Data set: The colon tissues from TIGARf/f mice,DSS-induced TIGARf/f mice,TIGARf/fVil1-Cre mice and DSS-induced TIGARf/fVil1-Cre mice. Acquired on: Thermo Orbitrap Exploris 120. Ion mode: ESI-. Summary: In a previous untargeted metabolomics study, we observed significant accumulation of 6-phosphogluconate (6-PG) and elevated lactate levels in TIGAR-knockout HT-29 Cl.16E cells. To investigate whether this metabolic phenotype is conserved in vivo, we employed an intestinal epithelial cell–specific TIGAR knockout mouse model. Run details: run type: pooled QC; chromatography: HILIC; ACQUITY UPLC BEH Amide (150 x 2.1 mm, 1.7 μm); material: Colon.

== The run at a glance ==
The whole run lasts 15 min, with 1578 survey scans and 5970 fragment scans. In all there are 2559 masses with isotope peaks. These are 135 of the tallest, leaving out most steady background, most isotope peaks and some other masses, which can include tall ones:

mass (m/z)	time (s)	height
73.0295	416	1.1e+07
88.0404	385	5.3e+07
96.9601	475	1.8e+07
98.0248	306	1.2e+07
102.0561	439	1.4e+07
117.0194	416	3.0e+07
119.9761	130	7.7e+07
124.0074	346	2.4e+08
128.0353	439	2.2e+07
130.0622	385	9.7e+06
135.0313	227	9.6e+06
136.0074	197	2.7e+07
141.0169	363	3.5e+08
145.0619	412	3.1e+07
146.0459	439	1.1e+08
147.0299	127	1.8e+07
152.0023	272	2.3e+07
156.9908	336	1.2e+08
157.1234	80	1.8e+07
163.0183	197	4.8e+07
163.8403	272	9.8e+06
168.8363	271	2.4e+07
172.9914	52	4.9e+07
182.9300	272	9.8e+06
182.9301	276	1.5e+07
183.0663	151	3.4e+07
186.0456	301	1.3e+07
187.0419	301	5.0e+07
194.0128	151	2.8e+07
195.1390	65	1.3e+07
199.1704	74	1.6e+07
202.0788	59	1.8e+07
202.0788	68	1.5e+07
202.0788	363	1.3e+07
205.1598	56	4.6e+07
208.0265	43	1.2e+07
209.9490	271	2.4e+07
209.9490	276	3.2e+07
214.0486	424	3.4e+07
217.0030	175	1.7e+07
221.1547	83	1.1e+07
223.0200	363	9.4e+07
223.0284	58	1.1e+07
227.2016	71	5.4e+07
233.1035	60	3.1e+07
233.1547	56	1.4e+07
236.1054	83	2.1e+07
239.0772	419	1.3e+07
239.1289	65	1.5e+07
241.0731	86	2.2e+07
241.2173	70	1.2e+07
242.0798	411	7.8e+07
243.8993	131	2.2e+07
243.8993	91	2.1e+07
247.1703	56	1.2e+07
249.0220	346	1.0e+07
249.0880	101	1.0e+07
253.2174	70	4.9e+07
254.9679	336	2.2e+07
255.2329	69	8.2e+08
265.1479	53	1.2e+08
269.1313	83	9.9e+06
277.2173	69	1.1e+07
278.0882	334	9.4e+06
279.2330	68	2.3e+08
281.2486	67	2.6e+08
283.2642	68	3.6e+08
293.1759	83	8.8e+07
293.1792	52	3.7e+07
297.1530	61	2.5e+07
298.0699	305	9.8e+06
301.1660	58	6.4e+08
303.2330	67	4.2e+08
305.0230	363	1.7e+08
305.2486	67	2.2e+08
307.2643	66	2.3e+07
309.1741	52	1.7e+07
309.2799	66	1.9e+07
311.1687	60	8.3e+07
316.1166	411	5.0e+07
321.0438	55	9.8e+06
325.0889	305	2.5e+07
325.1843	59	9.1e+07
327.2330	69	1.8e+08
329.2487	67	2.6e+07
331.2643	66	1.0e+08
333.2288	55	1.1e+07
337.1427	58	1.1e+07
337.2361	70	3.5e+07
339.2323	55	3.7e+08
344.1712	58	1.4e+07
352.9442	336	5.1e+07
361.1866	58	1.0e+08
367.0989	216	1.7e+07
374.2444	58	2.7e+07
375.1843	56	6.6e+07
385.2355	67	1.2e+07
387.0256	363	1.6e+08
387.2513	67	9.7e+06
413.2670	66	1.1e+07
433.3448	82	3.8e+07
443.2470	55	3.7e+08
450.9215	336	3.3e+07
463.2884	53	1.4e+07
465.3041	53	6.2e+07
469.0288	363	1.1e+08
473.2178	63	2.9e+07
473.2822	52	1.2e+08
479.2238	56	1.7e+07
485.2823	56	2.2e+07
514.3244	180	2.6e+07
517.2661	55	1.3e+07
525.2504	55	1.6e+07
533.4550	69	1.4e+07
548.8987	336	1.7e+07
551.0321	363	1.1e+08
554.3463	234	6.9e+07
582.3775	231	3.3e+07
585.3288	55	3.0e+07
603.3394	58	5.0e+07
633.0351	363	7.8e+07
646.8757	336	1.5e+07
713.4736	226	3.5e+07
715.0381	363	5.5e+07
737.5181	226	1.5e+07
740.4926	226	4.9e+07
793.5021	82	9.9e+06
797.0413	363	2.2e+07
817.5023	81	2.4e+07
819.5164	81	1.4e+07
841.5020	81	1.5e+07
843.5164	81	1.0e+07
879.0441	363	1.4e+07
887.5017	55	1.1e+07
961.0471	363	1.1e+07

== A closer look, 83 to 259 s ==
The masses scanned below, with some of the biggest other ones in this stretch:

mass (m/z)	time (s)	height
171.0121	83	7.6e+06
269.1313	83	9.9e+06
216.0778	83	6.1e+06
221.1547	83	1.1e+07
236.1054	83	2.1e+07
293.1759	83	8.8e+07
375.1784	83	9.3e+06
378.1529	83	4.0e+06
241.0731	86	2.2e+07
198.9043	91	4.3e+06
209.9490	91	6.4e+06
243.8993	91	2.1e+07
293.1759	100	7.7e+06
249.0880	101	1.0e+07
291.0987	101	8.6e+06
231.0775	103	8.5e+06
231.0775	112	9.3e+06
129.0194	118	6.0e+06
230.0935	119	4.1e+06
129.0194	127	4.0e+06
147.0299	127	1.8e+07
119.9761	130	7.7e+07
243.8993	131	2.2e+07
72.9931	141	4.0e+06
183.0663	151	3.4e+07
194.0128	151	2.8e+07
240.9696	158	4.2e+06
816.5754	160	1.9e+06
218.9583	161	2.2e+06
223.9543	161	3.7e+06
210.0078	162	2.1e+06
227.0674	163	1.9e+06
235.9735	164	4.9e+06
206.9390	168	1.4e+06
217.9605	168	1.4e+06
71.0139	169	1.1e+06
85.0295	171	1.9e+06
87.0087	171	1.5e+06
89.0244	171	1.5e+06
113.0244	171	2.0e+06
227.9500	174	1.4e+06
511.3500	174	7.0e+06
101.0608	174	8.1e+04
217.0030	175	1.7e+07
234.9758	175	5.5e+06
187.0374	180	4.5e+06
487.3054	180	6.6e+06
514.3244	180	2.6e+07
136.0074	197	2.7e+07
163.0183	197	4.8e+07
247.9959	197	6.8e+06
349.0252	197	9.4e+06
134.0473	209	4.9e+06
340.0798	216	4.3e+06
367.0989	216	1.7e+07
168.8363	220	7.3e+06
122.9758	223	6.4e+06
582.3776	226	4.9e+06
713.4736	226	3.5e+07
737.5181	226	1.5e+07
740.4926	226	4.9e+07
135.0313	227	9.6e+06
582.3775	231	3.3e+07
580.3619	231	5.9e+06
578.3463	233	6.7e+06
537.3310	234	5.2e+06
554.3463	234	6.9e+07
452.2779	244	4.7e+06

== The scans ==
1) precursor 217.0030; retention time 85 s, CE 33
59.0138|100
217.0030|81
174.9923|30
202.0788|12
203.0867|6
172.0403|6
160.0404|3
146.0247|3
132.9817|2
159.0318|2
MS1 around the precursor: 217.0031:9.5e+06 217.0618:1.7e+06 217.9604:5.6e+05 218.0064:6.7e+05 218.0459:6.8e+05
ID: Precursor loses C2H2O to 174.9923. Low-mass fragments fit 59.0138 C2H3O2-. Ranked ion formulas (unconfirmed): C4H11O6P2- 0.09.

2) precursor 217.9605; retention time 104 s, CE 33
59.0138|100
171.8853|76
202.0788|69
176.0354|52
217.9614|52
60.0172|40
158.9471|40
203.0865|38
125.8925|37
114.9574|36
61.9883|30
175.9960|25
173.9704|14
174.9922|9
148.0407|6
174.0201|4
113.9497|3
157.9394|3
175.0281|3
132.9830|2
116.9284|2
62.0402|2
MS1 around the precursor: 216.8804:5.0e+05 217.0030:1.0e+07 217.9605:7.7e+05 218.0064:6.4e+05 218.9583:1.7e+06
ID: Unknown. The spectrum may be mixed.

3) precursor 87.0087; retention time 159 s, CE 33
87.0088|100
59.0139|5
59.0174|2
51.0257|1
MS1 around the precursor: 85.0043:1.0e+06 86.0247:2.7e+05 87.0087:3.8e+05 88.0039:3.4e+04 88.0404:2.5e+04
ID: Likely formula C3H4O3 ([M-H]-, ion C3H3O3-). Confidence 0.94.
Peak formulas, by exact mass: 87.0088 = precursor | 59.0139 = C2H3O2- loss of CO
Possible structures for C3H4O3 [M-H]- (probability): Pyruvic acid, CC(=O)C(=O)O 0.36 | other 0.64

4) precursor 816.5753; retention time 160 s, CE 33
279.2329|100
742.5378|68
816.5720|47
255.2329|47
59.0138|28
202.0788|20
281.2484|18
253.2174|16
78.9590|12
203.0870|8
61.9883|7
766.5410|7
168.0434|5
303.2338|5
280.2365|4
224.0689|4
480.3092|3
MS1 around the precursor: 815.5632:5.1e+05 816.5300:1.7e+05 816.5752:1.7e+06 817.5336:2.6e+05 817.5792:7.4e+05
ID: Lipid: PC 34:2 (C42H80NO8P, [M+CH3COO]-). Only the total of carbons and double bonds is known.
Peak formulas, by exact mass: 816.5720 = precursor | 766.5410 = C43H77NO8P- | 742.5378 = C41H77NO8P- loss of C3H6O2 | 303.2338 = C20H31O2- | 281.2484 = C18H33O2- | 279.2329 = C18H31O2- | 255.2329 = C16H31O2- | 253.2174 = C16H29O2- | 168.0434 = C4H11NO4P- | 78.9590 = O3P- | 59.0138 = C2H3O2-

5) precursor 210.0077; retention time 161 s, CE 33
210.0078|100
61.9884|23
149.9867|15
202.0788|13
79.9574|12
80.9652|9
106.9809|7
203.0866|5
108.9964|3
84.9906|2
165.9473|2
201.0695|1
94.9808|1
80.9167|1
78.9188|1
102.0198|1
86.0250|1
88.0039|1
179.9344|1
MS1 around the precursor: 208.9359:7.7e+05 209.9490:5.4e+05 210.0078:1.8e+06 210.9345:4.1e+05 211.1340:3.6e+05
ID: Composition C5H8NO6S-; not identified further. Confidence 1.00.
Peak formulas, by exact mass: 210.0078 = precursor | 149.9867 = C3H4NO4S- loss of C2H4O2 | 108.9964 = C2H5O3S- | 106.9809 = C2H3O3S- | 94.9808 = CH3O3S- | 80.9652 = HO3S-

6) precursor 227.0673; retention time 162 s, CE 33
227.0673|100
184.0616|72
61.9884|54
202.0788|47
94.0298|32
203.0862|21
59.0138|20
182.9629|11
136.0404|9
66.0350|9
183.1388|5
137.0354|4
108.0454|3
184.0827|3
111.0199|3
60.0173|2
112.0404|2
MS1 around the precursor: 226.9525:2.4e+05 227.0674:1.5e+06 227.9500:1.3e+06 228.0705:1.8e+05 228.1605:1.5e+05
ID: Composition C9H11N2O5-; not identified further. Confidence 1.00.
Peak formulas, by exact mass: 227.0673 = precursor | 184.0616 = C8H10NO4- loss of HNCO | 137.0354 = C6H5N2O2- loss of C3H6O3 | 136.0404 = C7H6NO2- loss of C2H5NO3 | 108.0454 = C6H6NO- | 94.0298 = C5H4NO- | 66.0350 = C4H4N- | 59.0138 = C2H3O2-

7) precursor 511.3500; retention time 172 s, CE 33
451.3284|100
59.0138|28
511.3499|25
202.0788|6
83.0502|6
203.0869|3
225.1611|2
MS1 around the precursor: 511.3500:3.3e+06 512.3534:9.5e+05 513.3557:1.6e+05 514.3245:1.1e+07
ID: Best ion formula, uncertain: C26H47N4O6-. Confidence 0.85.
Peak formulas, by exact mass: 511.3499 = precursor | 451.3284 = C24H43N4O4- loss of C2H4O2 | 83.0502 = C5H7O- | 59.0138 = C2H3O2-

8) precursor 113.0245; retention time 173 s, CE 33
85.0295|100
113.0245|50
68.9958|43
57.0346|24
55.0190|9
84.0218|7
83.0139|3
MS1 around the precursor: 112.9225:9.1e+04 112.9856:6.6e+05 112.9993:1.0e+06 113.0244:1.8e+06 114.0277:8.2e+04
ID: Likely formula C5H6O3 ([M-H]-, ion C5H5O3-). A better scan would help confirm this. Confidence 0.83.
Peak formulas, by exact mass: 113.0245 = precursor | 85.0295 = C4H5O2- loss of CO | 57.0346 = C3H5O- loss of C2O2 | 55.0190 = C3H3O- loss of C2H2O2
Possible structures for C5H6O3 [M-H]- (probability): CC1=C(O)C(=O)CO1 0.31 | 2-oxopent-4-enoate, C=CCC(=O)C(=O)O 0.05 | 3-hydroxy-4-methyl-2H-furan-5-one, CC1=C(O)COC1=O 0.03 | 5-hydroxy-2-oxopent-3-enal, O=CC(=O)C=CCO 0.03 | 1,5-dihydroxypenta-1,4-dien-3-one, O=C(C=CO)C=CO 0.03 | other 0.55

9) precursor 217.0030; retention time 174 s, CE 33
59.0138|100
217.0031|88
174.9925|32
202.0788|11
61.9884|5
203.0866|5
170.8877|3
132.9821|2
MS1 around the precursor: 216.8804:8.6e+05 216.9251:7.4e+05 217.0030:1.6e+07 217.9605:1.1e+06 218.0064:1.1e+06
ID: Precursor loses C2H2O to 174.9925. Low-mass fragments fit 59.0138 C2H3O2-.

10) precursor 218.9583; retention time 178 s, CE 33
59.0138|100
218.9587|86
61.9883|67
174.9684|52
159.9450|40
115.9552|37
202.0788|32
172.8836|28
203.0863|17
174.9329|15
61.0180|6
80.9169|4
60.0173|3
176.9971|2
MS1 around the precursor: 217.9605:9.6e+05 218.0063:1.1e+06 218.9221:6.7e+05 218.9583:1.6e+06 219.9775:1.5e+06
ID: Precursor loses CO2 to 174.9684.

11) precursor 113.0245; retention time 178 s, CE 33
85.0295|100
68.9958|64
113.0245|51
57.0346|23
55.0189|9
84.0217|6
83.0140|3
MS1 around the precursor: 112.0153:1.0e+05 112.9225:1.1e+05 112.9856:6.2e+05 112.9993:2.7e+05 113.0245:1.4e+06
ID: Composition C5H5O3-; not identified further. Possibly formed in the source. Confidence 1.00.
Peak formulas, by exact mass: 113.0245 = precursor | 85.0295 = C4H5O2- loss of CO | 57.0346 = C3H5O- loss of C2O2 | 55.0189 = C3H3O- loss of C2H2O2

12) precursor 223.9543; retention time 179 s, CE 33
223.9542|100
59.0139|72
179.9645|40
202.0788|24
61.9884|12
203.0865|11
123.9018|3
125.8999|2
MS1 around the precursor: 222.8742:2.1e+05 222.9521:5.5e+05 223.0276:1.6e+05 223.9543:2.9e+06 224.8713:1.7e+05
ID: Precursor loses CO2 to 179.9645.

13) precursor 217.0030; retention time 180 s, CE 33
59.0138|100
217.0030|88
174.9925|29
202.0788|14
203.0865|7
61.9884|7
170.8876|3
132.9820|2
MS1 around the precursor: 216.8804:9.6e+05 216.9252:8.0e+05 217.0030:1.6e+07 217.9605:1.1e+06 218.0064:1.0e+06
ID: Precursor loses C2H2O to 174.9925. Low-mass fragments fit 59.0138 C2H3O2-. Ranked ion formulas (unconfirmed): C4H11O6P2- 0.09.

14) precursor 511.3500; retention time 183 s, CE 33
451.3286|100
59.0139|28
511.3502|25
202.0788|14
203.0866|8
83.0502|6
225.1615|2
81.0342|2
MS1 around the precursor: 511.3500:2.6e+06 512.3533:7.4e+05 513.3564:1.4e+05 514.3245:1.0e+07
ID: Best ion formula, uncertain: C26H47N4O6-. Confidence 0.85. Class: Lactams.
Peak formulas, by exact mass: 511.3502 = precursor | 451.3286 = C24H43N4O4- loss of C2H4O2 | 83.0502 = C5H7O- | 59.0139 = C2H3O2-

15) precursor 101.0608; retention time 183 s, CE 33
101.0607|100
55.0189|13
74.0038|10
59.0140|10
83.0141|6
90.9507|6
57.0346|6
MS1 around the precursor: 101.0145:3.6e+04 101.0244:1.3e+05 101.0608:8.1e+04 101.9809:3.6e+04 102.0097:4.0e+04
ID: Likely formula C5H10O2 ([M-H]-, ion C5H9O2-). Confidence 0.98.
Peak formulas, by exact mass: 101.0607 = precursor | 59.0140 = C2H3O2- loss of C3H6 | 57.0346 = C3H5O- loss of C2H4O | 55.0189 = C3H3O- loss of C2H6O
Possible structures for C5H10O2 [M-H]- (probability): Pivalic acid, CC(C)(C)C(=O)O 0.11 | Ethyl propionate, CCOC(=O)CC 0.09 | 2-methylbutanoate, CCC(C)C(=O)O 0.09 | isovalerate, CC(C)CC(=O)O 0.04 | other 0.67

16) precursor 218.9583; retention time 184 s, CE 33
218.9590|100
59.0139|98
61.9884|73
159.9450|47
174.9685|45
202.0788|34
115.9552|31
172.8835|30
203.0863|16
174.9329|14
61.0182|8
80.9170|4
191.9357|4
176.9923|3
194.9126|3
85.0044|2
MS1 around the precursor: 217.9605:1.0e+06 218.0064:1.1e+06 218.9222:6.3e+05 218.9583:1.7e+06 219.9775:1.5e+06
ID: Precursor loses CO2 to 174.9685.

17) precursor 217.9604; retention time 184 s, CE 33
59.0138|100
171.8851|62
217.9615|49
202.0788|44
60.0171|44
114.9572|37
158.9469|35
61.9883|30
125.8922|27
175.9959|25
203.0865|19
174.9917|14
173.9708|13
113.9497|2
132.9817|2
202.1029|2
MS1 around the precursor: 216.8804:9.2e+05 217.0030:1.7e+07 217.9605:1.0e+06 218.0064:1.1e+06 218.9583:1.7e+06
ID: No confident match or formula. The spectrum may be mixed.

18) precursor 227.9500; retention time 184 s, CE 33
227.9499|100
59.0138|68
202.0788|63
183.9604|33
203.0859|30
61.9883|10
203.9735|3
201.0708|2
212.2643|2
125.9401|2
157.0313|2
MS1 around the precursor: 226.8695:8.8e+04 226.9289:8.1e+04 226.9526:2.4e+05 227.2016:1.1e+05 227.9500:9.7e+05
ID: Precursor loses CO2 to 183.9604.

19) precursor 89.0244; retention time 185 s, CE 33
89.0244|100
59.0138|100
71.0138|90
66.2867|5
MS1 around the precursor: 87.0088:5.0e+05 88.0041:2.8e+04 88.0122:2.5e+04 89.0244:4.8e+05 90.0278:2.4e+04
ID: [M-H]- of C3H6O3; a weak lead is Glyceraldehyde, O=CC(O)CO or something close to it. Confidence 0.53.
Peak formulas, by exact mass: 89.0244 = precursor | 71.0138 = C3H3O2- loss of H2O | 59.0138 = C2H3O2- loss of CH2O

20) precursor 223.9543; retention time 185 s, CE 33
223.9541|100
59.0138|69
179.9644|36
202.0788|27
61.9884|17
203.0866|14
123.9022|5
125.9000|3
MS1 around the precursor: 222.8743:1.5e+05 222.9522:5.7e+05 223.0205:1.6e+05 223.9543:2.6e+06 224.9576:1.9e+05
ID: Precursor loses CO2 to 179.9644.

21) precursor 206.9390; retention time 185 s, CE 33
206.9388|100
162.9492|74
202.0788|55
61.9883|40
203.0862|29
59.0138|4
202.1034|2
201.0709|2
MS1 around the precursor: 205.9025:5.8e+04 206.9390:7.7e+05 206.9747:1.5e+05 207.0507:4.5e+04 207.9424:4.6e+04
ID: Precursor loses CO2 to 162.9492.

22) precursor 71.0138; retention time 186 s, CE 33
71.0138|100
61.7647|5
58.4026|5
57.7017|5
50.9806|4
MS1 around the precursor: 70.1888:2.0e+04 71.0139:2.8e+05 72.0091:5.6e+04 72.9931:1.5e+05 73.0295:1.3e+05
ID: Composition C3H3O2-; not identified further. This ion alone may not settle the call.

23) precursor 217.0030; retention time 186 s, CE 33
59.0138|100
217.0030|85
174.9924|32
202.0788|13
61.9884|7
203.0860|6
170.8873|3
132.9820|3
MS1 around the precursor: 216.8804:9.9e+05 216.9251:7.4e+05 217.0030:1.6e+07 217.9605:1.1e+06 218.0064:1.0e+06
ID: Precursor loses C2H2O to 174.9924. Low-mass fragments fit 59.0138 C2H3O2-.

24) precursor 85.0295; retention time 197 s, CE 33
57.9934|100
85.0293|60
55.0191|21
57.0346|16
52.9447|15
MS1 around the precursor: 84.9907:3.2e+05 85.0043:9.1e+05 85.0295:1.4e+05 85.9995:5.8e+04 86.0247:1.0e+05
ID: Composition C4H5O2-; not identified further. A better scan would help confirm this. The spectrum may be mixed.

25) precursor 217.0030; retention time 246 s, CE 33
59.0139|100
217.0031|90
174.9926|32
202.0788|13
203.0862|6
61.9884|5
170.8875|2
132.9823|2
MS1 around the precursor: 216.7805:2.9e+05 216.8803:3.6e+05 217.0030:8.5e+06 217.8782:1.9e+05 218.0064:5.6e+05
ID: Precursor loses C2H2O to 174.9926. Low-mass fragments fit 59.0139 C2H3O2-. Ranked ion formulas (unconfirmed): C4H11O6P2- 0.24; C5H5N4O4S- 0.11.

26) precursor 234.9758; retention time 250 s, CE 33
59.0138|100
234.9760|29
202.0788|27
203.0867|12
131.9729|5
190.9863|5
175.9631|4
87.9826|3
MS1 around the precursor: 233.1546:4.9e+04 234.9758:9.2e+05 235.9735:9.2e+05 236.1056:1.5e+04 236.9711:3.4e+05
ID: Low-mass fragments fit 59.0138 C2H3O2-. Ranked ion formulas (unconfirmed): C6H4ClN2O6- 0.09.

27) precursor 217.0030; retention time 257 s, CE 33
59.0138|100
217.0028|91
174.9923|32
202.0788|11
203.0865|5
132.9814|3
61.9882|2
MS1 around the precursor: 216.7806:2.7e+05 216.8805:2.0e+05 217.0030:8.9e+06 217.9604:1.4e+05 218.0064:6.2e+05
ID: Precursor loses C2H2O to 174.9923. Low-mass fragments fit 59.0138 C2H3O2-.

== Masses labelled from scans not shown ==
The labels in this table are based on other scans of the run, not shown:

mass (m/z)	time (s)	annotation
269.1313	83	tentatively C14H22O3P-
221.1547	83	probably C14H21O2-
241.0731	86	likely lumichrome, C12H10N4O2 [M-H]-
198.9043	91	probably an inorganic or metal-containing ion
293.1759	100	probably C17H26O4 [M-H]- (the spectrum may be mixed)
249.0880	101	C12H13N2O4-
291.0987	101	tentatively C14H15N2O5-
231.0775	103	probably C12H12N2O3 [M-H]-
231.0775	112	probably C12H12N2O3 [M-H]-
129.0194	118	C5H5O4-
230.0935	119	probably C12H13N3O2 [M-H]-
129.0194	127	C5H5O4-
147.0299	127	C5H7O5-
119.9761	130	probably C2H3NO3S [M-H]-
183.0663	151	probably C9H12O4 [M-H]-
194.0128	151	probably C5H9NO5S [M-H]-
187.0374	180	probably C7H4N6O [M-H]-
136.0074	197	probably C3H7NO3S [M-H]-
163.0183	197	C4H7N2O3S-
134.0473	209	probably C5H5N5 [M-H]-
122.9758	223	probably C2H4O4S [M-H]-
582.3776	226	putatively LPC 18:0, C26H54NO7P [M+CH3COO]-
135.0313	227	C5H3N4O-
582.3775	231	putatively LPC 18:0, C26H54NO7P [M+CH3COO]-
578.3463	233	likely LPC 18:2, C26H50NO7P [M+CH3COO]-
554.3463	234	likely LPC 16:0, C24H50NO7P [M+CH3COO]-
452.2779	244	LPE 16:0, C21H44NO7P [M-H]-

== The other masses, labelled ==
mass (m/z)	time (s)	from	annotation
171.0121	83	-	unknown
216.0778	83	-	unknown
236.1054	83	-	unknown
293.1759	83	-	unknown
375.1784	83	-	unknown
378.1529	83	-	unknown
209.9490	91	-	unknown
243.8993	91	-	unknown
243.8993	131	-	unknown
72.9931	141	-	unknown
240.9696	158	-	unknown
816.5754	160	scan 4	PC 34:2, C42H80NO8P [M+CH3COO]-
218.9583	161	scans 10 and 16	unknown
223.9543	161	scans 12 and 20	unknown
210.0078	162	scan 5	C5H8NO6S-
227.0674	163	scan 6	C9H11N2O5-
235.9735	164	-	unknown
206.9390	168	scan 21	unknown
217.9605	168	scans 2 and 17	unknown
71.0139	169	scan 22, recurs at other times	probably C3H3O2- (perhaps background, or a peak's tail)
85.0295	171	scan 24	probably C4H5O2- (the spectrum may be mixed)
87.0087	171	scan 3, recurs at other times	probably C3H4O3 [M-H]- (perhaps background, or a peak's tail)
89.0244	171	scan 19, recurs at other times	tentatively Glyceraldehyde or an isomer, C3H6O3 [M-H]- (perhaps background, or a peak's tail)
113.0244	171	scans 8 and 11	probably C5H6O3 [M-H]-
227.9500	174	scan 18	unknown
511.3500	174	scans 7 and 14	tentatively C26H47N4O6-
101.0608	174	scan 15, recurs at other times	probably C5H10O2 [M-H]- (perhaps background, or a peak's tail)
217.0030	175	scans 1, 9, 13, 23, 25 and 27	unknown
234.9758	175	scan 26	unknown
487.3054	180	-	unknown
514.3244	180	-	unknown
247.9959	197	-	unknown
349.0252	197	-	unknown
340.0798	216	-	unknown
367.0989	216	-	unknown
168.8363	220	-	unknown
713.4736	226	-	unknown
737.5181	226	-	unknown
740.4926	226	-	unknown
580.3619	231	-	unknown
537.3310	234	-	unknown